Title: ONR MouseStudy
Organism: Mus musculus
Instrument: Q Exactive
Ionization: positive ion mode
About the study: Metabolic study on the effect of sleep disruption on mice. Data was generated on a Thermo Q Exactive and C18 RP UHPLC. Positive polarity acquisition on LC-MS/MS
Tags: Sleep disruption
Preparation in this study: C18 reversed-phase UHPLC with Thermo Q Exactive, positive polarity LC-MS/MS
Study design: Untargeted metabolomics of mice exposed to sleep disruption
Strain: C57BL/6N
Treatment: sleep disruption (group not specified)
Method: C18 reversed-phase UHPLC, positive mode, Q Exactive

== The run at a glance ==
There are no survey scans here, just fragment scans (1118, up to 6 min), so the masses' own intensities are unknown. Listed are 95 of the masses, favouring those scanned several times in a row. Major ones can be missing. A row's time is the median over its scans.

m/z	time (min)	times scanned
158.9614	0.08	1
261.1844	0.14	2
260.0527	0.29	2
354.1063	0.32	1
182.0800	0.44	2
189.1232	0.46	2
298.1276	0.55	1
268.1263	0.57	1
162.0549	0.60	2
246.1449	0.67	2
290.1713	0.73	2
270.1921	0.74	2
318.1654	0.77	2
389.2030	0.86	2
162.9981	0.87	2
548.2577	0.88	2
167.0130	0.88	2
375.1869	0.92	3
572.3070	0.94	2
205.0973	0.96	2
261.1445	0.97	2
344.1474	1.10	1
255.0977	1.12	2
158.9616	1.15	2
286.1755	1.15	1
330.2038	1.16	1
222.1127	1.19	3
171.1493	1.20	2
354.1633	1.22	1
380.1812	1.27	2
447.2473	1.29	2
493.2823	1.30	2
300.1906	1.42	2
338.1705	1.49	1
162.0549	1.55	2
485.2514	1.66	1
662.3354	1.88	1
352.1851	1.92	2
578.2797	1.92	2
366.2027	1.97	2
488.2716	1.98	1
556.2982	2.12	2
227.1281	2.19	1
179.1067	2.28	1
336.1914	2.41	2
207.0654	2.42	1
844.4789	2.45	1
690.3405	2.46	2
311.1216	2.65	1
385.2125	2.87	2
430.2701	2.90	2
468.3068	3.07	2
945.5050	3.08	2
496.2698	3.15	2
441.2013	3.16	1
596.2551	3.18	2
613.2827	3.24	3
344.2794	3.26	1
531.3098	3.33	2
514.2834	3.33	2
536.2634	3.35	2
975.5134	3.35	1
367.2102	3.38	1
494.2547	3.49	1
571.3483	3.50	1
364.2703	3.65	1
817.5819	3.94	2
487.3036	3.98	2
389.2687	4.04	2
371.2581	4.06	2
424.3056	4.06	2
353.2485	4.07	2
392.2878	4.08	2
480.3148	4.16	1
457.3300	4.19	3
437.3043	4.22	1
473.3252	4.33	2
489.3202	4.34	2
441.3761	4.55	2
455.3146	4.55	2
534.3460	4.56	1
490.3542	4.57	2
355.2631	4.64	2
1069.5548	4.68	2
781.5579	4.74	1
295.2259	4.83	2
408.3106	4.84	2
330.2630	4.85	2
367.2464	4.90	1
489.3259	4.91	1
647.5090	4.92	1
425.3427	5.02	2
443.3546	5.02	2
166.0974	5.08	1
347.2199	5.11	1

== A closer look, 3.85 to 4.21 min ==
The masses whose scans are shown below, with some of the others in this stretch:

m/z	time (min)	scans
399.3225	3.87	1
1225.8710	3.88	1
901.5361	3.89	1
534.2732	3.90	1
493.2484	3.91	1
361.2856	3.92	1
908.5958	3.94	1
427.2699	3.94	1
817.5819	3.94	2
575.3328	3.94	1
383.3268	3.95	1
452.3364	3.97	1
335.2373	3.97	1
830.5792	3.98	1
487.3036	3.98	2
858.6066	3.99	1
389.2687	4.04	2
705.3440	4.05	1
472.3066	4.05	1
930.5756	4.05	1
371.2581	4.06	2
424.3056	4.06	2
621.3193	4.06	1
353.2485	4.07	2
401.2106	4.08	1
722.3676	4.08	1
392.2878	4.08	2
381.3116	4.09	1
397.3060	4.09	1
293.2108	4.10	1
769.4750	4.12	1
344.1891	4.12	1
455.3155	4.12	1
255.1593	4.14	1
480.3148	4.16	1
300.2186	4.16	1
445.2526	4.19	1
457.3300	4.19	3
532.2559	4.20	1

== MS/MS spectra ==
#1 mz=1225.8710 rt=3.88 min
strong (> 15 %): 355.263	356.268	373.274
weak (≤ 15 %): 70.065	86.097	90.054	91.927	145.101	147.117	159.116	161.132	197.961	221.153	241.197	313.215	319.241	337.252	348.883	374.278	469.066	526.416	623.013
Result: Fragments with one fitting formula: 147.117 C11H15+, 86.097 C5H12N+. Formula: undetermined. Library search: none.

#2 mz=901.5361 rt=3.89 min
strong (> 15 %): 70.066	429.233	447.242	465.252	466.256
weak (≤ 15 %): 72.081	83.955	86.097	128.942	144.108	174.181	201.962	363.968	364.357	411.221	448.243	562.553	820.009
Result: Fragments with one fitting formula: 86.097 C5H12N+, 70.066 C4H8N+. Formula: undetermined. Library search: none.

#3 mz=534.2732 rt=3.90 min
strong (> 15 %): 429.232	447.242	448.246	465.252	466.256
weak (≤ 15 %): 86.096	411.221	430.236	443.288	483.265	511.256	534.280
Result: Tentative formulas, best first: C25H44NO9S+, score 0.22. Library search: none.

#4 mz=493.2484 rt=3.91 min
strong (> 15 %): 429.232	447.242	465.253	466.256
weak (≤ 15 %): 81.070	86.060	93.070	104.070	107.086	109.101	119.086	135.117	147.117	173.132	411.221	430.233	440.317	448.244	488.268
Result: Neutral losses: CO to 465.253, CH2O2 to 447.242, CH2O2 + H2O to 429.232. Formula: undetermined. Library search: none.

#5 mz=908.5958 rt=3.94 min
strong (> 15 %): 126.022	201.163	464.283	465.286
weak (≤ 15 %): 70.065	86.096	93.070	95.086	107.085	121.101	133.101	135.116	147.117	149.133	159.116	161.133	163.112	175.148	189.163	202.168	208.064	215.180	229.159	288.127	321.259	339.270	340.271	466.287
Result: Fragments with one fitting formula: 161.133 C12H17+, 149.133 C11H17+, 135.116 C10H15+. Formula: undetermined. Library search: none.

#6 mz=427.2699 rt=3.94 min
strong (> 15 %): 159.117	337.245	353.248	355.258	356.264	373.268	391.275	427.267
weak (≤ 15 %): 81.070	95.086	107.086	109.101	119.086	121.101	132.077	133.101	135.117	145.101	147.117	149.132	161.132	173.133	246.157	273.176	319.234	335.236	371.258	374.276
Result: Fragments with one fitting formula: 173.133 C13H17+, 161.132 C12H17+, 159.117 C12H15+, 149.132 C11H17+, 147.117 C11H15+, 145.101 C11H13+, 135.117 C10H15+, 133.101 C10H13+, 121.101 C9H13+, 119.086 C9H11+, 109.101 C8H13+, 107.086 C8H11+, 95.086 C7H11+, 81.070 C6H9+. Formula: undetermined. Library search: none.

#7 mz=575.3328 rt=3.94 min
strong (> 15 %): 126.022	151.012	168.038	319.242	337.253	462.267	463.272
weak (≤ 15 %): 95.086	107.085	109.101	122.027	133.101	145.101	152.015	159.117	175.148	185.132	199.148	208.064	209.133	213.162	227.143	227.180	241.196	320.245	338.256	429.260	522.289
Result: Best ion formula, uncertain: C34H48NaO6+. Another ion of the same compound would help confirm this. Much of the strong signal is not assigned to this ion.

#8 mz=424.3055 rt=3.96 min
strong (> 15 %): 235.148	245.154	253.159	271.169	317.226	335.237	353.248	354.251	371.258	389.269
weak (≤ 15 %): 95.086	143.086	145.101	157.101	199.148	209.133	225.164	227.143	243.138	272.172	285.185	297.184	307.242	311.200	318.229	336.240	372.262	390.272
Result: Tentatively 7-Ketodeoxycholic acid, CC(CCC(=O)O)C1CCC2C3C(=O)CC4CC(O)CCC4(C)C3CC(O)C12C (C24H38O5, [M+NH4]+). Class: Steroids and steroid derivatives.
Peak formulas, by exact mass: 389.269 = C24H37O4+ (loss of H2O + NH3); 371.258 = C24H35O3+ (loss of 2 H2O + NH3); 353.248 = C24H33O2+; 335.237 = C24H31O+; 307.242 = C23H31+; 227.143 = C16H19O+; 225.164 = C17H21+; 209.133 = C16H17+; 199.148 = C15H19+; 157.101 = C12H13+; 145.101 = C11H13+; 143.086 = C11H11+; 95.086 = C7H11+
Possible structures for C24H38O5 [M+NH4]+ (probability): 7-Ketodeoxycholic acid, CC(CCC(=O)O)C1CCC2C3C(=O)CC4CC(O)CCC4(C)C3CC(O)C12C, p=67%; none of these, p=33%

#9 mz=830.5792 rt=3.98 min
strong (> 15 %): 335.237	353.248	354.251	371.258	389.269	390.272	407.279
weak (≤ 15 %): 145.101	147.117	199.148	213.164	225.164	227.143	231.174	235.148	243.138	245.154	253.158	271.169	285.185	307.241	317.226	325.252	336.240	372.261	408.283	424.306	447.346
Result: Appears at about the same time as scan 8, and the two masses fit one molecule, C24H38O5, as [M+NH4]+ there and [2M+NH4]+ here. Likely 7-Ketodeoxycholic acid, CC(CCC(=O)O)C1CCC2C3C(=O)CC4CC(O)CCC4(C)C3CC(O)C12C or a close isomer (C24H38O5, [2M+NH4]+). Class: Steroids and steroid derivatives. Another ion of the same compound would help confirm this.
Peak formulas, by exact mass: 424.306 = C24H42NO5+; 407.279 = C24H39O5+; 389.269 = C24H37O4+; 371.258 = C24H35O3+; 353.248 = C24H33O2+; 335.237 = C24H31O+; 325.252 = C23H33O+; 317.226 = C24H29+; 307.241 = C23H31+; 271.169 = C18H23O2+; 253.158 = C18H21O+; 245.154 = C16H21O2+; 243.138 = C16H19O2+; 235.148 = C18H19+; 227.143 = C16H19O+; 213.164 = C16H21+

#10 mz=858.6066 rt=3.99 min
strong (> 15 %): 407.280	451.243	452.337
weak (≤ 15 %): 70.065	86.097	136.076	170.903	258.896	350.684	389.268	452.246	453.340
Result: Best ion formula, uncertain: C50H84NO10+. Another ion of the same compound would help confirm this.
Peak formulas, by exact mass: 452.337 = C26H46NO5+; 451.243 = C35H31+; 407.280 = C24H39O5+; 389.268 = C24H37O4+; 136.076 = C8H10NO+; 86.097 = C5H12N+; 70.065 = C4H8N+

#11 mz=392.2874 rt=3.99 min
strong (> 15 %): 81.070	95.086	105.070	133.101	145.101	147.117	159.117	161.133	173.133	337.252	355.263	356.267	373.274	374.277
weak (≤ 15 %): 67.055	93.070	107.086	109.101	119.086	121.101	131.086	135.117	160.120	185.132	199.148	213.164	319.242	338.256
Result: Likely cholic acid, CC(CCC(=O)O)C1CCC2C3C(O)CC4CC(O)CCC4(C)C3CC(O)C12C or a close isomer (C24H40O5, [M+H-H2O]+). Class: Steroids and steroid derivatives. The selected precursor is its M+1 isotope peak.

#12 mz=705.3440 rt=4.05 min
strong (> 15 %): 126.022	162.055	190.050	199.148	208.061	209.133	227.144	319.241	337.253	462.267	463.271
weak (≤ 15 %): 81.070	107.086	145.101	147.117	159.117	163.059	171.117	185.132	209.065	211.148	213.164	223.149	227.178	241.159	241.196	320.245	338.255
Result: Fragments with one fitting formula: 159.117 C12H15+, 147.117 C11H15+, 145.101 C11H13+, 107.086 C8H11+, 81.070 C6H9+. Formula: undetermined. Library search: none.

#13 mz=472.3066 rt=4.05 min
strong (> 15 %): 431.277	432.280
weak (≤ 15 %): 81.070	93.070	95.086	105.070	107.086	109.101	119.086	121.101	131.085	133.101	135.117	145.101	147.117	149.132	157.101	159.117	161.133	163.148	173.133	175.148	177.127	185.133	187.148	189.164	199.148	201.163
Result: Fragments with one fitting formula: 173.133 C13H17+, 161.133 C12H17+, 159.117 C12H15+, 149.132 C11H17+, 147.117 C11H15+, 145.101 C11H13+, 135.117 C10H15+, 133.101 C10H13+, 121.101 C9H13+, 119.086 C9H11+, 109.101 C8H13+, 107.086 C8H11+, 105.070 C8H9+, 95.086 C7H11+, 93.070 C7H9+, 81.070 C6H9+. Tentative formulas, best first: C28H42NO5+, score 0.43. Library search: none.

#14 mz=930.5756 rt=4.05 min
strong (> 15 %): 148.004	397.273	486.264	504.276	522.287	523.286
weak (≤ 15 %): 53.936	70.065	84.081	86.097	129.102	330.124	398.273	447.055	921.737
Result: Fragments with one fitting formula: 86.097 C5H12N+, 70.065 C4H8N+. Formula: undetermined. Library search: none.

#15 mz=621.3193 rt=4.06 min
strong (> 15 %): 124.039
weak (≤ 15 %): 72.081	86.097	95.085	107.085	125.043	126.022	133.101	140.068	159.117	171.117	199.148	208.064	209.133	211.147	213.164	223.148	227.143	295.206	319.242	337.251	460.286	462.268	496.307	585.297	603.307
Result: Fragments with one fitting formula: 124.039 C6H6NO2+, 86.097 C5H12N+. Formula: undetermined. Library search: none.

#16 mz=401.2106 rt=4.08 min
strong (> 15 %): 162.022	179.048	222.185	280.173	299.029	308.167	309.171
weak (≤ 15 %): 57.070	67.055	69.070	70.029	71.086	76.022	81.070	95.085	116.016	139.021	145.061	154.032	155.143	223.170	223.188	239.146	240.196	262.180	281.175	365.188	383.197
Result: Ion C19H33N2O5S+, likely [M+H]+ of C19H32N2O5S; structure open. Class: Carboxylic acids and derivatives.
Peak formulas, by exact mass: 308.167 = C17H26NO2S+ (loss of C2H7NO3); 280.173 = C16H26NOS+; 262.180 = C16H24NO2+; 240.196 = C14H26NO2+; 239.146 = C14H23OS+; 223.170 = C14H23O2+; 222.185 = C14H24NO+; 162.022 = C5H8NO3S+; 155.143 = C10H19O+; 154.032 = C7H8NOS+; 145.061 = C5H9N2O3+; 139.021 = C7H7OS+; 116.016 = C4H6NOS+; 95.085 = C7H11+; 81.070 = C6H9+; 76.022 = C2H6NS+; 71.086 = C5H11+; 69.070 = C5H9+

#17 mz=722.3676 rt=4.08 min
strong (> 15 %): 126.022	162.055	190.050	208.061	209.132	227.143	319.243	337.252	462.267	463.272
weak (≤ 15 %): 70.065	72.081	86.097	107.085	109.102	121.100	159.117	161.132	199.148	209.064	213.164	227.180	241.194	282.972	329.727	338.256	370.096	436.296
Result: Fragments with one fitting formula: 161.132 C12H17+, 159.117 C12H15+, 109.102 C8H13+, 86.097 C5H12N+, 72.081 C4H10N+. Formula: undetermined. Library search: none.

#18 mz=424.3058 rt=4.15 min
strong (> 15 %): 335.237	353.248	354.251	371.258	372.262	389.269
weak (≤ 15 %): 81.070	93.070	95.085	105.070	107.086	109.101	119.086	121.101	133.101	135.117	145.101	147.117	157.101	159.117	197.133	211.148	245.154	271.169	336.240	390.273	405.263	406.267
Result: Elutes with scan 9, and the two masses fit one molecule, C24H38O5, as [2M+NH4]+ there and [M+NH4]+ here. Going by this scan only: Likely 3-Dehydrocholic acid, CC(CCC(=O)O)C1CCC2C3C(O)CC4CC(=O)CCC4(C)C3CC(O)C12C or a close isomer (C24H38O5, [M+NH4]+). Class: Steroids and steroid derivatives.
Peak formulas, by exact mass: 389.269 = C24H37O4+ (loss of H2O + NH3); 371.258 = C24H35O3+ (loss of 2 H2O + NH3); 353.248 = C24H33O2+; 335.237 = C24H31O+; 211.148 = C16H19+; 197.133 = C15H17+; 159.117 = C12H15+; 157.101 = C12H13+; 147.117 = C11H15+; 145.101 = C11H13+; 135.117 = C10H15+; 133.101 = C10H13+; 121.101 = C9H13+; 119.086 = C9H11+; 109.101 = C8H13+; 107.086 = C8H11+; 105.070 = C8H9+; 95.085 = C7H11+; 93.070 = C7H9+; 81.070 = C6H9+
Possible structures for C24H38O5 [M+NH4]+ (probability): 3-Dehydrocholic acid, CC(CCC(=O)O)C1CCC2C3C(O)CC4CC(=O)CCC4(C)C3CC(O)C12C, p=38%; none of these, p=62%

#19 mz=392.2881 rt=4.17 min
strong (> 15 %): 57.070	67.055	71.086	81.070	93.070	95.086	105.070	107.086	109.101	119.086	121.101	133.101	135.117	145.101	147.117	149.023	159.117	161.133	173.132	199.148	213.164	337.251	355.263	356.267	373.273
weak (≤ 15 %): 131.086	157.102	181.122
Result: Best ion formula, uncertain: C24H39O4+. The selected precursor is its M+1 isotope peak.

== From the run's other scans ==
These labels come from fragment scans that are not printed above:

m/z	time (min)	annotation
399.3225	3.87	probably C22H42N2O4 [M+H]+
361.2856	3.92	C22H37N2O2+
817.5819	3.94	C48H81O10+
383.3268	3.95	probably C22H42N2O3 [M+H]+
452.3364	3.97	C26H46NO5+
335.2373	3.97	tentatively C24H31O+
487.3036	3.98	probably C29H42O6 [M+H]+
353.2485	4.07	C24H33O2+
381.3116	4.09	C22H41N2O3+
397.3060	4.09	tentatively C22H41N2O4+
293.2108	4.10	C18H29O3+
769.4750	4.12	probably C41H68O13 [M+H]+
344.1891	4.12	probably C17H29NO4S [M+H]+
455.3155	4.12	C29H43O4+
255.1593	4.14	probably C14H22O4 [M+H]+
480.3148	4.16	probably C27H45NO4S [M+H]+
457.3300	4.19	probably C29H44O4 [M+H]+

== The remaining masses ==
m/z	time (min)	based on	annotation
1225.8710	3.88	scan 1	unknown
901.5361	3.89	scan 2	unknown
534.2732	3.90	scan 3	unknown
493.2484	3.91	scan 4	unknown
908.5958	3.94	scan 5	unknown
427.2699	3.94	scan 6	unknown
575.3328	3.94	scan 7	tentatively C34H48NaO6+ (the spectrum may be mixed)
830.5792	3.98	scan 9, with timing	likely 7-Ketodeoxycholic acid or an isomer, C24H38O5 [2M+NH4]+, though it may just be [2M+NH4]+ of the molecule that gives 424.3056 (likely 3-Dehydrocholic acid or an isomer)
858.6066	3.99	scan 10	tentatively C50H84NO10+
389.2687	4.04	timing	probably [M+H-H2O]+ of the molecule that gives 424.3056 (likely 3-Dehydrocholic acid or an isomer)
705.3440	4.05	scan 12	unknown
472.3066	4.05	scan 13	unknown
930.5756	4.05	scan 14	unknown
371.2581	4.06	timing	probably [M+H-2H2O]+ of the molecule that gives 424.3056 (likely 3-Dehydrocholic acid or an isomer)
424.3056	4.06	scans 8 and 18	likely 3-Dehydrocholic acid or an isomer, C24H38O5 [M+NH4]+
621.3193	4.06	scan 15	unknown
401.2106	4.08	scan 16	probably C19H32N2O5S [M+H]+
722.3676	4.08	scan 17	unknown
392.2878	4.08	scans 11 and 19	perhaps an isotope peak of C24H39O4+
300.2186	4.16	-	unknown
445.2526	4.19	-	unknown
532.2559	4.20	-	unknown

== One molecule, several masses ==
- At 4.06 min, 3 masses probably come from one molecule, likely 3-Dehydrocholic acid or an isomer (C24H38O5): 424.3056 [M+NH4]+, 389.2687 [M+H-H2O]+ and 371.2581 [M+H-2H2O]+.